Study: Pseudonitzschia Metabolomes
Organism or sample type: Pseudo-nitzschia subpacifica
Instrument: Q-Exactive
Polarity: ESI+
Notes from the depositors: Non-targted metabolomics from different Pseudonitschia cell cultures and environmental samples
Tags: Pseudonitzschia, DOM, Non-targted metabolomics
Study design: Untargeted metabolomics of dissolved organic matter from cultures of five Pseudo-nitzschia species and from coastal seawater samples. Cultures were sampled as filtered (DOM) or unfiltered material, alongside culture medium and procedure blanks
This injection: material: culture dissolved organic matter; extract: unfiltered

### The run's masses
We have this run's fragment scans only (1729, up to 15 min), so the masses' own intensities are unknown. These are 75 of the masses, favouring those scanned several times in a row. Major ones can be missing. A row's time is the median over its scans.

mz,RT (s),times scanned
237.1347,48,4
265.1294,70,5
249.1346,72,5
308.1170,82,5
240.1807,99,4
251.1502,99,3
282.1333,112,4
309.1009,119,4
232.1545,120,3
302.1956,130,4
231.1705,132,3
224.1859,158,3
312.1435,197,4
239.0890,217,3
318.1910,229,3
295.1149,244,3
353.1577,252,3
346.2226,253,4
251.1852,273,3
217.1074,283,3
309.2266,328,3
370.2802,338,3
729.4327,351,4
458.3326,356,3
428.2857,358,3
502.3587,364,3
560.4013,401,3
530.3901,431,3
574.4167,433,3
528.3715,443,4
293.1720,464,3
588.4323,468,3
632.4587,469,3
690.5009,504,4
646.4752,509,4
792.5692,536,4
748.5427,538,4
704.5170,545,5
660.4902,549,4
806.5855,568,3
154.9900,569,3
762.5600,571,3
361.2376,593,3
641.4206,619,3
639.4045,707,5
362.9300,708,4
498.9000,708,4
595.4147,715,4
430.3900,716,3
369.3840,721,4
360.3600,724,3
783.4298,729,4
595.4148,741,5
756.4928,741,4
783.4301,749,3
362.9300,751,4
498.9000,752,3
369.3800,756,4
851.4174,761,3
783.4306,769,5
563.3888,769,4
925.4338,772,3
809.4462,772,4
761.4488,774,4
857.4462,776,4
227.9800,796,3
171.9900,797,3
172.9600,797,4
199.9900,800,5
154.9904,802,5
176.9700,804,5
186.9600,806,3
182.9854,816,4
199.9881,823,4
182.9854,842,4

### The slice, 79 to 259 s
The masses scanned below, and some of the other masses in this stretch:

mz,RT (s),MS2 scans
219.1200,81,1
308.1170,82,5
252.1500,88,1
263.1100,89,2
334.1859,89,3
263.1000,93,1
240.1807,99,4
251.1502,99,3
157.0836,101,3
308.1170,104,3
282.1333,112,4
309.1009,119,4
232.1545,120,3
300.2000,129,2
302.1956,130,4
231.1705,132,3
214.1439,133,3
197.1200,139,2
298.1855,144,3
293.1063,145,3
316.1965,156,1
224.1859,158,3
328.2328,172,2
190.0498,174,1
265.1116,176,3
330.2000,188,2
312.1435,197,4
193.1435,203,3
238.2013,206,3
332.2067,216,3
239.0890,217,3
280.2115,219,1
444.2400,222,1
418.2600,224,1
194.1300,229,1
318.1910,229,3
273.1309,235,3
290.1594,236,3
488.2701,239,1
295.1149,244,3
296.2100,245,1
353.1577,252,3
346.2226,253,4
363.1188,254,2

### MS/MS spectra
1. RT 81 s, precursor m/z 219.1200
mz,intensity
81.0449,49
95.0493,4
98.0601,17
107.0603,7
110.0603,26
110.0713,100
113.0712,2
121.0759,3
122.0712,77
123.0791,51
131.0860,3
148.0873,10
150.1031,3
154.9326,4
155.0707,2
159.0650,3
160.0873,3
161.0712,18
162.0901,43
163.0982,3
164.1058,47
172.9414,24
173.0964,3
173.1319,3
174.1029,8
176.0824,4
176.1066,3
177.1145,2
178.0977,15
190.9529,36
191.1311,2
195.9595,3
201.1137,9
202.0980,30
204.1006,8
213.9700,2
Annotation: Small ions: 122.0712 C6H8N3+, 110.0713 C5H8N3+, 110.0603 C6H8NO+, 98.0601 C5H8NO+, 81.0449 C4H5N2+. Possible markers: 110.0713 (histidine immonium). Formula: undetermined. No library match.

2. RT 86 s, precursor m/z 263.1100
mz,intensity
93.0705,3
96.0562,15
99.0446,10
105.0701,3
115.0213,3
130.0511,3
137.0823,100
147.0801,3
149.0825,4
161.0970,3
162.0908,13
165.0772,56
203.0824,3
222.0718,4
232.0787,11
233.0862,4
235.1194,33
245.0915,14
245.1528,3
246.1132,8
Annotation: Small ions: 137.0823 C6H9N4+, 99.0446 C5H7O2+. Formula: undetermined. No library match.

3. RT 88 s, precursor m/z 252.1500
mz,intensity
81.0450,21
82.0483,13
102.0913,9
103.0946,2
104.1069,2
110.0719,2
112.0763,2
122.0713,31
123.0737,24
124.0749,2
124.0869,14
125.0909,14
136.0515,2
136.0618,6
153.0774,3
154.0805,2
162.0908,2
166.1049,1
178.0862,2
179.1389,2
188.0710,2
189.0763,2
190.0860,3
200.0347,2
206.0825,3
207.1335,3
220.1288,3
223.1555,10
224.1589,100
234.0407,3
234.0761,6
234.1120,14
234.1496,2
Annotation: Small ions: 122.0713 C6H8N3+, 81.0450 C4H5N2+. Formula: undetermined. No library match.

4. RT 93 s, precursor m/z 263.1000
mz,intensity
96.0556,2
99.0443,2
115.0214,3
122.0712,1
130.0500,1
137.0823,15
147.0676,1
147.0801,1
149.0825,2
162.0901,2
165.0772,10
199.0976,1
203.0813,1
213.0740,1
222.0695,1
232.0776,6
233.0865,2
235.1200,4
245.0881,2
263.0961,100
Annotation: Small ions: 137.0823 C6H9N4+, 99.0443 C5H7O2+, 96.0556 C4H6N3+. Formula: undetermined. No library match.

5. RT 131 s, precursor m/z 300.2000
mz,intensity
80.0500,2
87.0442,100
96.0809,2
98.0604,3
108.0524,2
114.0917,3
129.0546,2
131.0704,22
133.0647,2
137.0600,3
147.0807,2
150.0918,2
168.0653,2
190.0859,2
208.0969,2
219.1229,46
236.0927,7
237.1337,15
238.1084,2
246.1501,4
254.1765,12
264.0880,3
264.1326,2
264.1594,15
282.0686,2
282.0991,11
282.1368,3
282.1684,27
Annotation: Small ions: 87.0442 C4H7O2+. Formula: undetermined. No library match.

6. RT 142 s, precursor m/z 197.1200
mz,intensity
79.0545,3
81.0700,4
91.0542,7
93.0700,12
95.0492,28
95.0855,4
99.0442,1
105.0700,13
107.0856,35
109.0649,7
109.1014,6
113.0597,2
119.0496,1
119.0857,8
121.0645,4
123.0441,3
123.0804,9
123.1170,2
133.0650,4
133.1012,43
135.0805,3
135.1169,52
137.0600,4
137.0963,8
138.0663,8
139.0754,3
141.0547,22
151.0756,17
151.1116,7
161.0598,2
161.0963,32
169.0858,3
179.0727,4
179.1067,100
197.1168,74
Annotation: Assigned product ions: 179.1067 C11H15O2+, 135.1169 C10H15+, 133.1012 C10H13+. Ion C11H17O3+, likely [M+H]+ of C11H16O3; structure open.
Structure candidates for C11H16O3 [M+H]+, most likely first: Loliolide, CC1(C)CC(O)CC2(C)OC(=O)C=C12 (0.29); other (0.71)

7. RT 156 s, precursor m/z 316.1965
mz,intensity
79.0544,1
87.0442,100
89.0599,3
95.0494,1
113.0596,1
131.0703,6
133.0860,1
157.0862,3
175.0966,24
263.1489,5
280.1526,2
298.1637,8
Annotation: Ion formula probably C12H30NO8+.

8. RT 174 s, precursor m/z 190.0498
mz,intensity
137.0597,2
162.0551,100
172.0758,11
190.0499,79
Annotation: Precursor loses CO to 162.0551. Ion C10H8NO3+, likely [M+H]+ of C10H7NO3; structure open.
Structure candidates for C10H7NO3 [M+H]+, most likely first: Kynurenic acid, O=C(O)c1cc(=O)c2ccccc2[nH]1 (0.43); (8-hydroxyquinolin-2-yl) formate, O=COc1ccc2cccc(O)c2n1 (0.08); 8-hydroxy-2-methylquinoline-5,6-dione, Cc1ccc2c(n1)C(O)=CC(=O)C2=O (0.05); other (0.44)

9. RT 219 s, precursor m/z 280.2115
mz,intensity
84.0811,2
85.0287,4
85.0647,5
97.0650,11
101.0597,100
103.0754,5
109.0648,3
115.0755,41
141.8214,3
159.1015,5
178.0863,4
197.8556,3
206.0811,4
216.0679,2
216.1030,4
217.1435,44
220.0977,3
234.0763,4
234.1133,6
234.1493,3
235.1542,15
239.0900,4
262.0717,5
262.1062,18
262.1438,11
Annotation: Precursor loses C2H7N to 235.1542. Small ions: 103.0754 C5H11O2+. Candidate ion formulas, none certain: C13H30NO5+ 0.28. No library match.

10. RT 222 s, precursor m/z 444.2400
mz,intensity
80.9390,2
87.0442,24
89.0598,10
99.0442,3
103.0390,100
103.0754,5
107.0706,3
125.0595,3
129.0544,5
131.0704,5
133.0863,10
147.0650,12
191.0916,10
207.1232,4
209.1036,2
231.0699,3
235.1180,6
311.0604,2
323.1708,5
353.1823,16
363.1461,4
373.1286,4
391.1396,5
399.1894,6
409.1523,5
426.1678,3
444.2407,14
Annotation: Small ions: 133.0863 C6H13O3+, 131.0704 C6H11O3+, 103.0390 C4H7O3+, 89.0598 C4H9O2+, 87.0442 C4H7O2+. Candidate ion formulas, none certain: C22H38NO6S+ 0.16. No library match.

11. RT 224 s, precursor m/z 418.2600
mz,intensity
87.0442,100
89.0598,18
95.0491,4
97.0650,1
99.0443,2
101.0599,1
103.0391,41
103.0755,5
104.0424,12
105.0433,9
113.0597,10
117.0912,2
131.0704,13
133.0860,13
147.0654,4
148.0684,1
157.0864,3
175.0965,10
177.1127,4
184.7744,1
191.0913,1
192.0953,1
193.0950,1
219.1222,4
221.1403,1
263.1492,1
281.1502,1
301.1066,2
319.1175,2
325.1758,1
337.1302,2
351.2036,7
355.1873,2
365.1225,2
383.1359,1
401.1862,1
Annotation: Small ions: 133.0860 C6H13O3+, 131.0704 C6H11O3+, 103.0391 C4H7O3+, 89.0598 C4H9O2+, 87.0442 C4H7O2+. Possible markers: 89.0598 (polyethylene glycol unit). Candidate ion formulas, none certain: C24H36NO5+ 0.38. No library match.

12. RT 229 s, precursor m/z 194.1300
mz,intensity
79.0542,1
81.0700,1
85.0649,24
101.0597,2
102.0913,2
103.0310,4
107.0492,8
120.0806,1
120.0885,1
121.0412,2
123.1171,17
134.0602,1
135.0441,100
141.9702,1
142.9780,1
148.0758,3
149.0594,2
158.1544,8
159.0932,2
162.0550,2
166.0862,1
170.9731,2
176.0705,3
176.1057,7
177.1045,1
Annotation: Small ions: 158.1544 C9H20NO+, 123.1171 C9H15+, 107.0492 C7H7O+, 85.0649 C5H9O+. Formula: undetermined. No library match.

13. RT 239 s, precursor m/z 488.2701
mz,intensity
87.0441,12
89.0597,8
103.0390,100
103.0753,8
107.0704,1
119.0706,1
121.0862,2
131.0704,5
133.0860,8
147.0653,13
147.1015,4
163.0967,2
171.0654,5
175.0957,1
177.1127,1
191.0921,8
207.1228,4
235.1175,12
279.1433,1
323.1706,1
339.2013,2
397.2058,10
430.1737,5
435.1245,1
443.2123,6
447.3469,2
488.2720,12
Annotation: Ion C20H42NO12+, likely [M+NH4]+ of C20H38O12; structure open. Likely class: Carboxylic acids and derivatives.
Structure candidates for C20H38O12 [M+NH4]+, most likely first: CCOC(=O)COCCOCCOCCOCCOCCOCCOCCOCC(=O)O (in silico) (0.15); COC(=O)CCOCCOCCOCCOCCOCCOCCOCCOCC(=O)O (0.13); COC(=O)COCCOCCOCCOCCOCCOCCOCCOCC(=O)OC (0.04); CC(=O)OCCOCCOCCOCCOCCOCCOCCOCCOCC(=O)O (0.03); other (0.65)

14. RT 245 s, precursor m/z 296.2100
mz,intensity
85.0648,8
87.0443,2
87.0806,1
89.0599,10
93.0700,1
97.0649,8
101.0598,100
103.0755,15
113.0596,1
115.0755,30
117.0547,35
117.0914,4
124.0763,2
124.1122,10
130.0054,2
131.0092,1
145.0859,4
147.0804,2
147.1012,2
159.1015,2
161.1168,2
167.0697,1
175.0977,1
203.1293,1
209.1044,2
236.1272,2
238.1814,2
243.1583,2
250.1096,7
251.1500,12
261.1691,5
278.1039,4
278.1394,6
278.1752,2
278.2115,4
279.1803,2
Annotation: Small ions: 124.1122 C8H14N+, 103.0755 C5H11O2+, 89.0599 C4H9O2+, 85.0648 C5H9O+. Formula: undetermined. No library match.

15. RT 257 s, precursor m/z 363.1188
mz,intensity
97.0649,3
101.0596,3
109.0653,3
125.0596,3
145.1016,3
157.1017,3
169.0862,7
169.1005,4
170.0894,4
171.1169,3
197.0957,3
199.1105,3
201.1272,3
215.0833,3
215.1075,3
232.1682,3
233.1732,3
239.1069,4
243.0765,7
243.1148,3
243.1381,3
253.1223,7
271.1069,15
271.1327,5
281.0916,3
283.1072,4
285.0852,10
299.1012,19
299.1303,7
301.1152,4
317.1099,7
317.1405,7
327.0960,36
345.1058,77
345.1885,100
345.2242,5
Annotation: The ion is C17H19N2O7+. A better scan would help confirm this.

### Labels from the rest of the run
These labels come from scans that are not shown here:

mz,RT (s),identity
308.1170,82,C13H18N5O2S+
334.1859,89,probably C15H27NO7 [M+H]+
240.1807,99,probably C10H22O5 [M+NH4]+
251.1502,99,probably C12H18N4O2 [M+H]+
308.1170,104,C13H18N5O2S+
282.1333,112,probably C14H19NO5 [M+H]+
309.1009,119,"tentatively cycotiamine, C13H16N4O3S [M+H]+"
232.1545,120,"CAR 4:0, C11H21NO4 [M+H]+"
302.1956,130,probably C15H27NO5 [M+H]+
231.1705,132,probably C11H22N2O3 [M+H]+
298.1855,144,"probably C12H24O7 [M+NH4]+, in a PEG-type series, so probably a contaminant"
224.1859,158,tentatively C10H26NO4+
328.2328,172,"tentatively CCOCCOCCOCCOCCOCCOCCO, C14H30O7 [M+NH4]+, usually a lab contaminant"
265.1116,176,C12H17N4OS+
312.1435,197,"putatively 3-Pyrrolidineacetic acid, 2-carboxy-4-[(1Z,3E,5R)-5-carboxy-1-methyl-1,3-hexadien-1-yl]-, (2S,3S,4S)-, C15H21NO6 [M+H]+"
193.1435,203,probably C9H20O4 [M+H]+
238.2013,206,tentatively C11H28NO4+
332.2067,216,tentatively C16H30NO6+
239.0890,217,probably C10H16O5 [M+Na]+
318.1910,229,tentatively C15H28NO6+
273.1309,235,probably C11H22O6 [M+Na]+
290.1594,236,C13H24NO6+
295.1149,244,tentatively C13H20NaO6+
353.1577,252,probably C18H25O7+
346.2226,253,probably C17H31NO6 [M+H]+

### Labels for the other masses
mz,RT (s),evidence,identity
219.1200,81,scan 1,no label
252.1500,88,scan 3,no label
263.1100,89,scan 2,no label
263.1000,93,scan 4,no label
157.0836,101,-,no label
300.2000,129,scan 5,no label
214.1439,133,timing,probably [M+H-NH3]+ of the molecule that gives 231.1705 (C11H22N2O3)
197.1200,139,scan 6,probably C11H16O3 [M+H]+
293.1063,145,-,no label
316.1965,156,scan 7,"tentatively C12H30NO8+, in a PEG-type series, so probably a contaminant"
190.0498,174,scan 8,probably C10H7NO3 [M+H]+
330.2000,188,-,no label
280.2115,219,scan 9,no label
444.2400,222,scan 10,no label
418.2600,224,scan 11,no label
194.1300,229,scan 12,no label
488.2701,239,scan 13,probably C20H38O12 [M+NH4]+
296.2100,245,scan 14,no label
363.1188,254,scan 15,probably C17H19N2O7+

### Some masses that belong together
- At 132 s, 2 masses probably come from one molecule, C11H22N2O3: 231.1705 [M+H]+ and 214.1439 [M+H-NH3]+.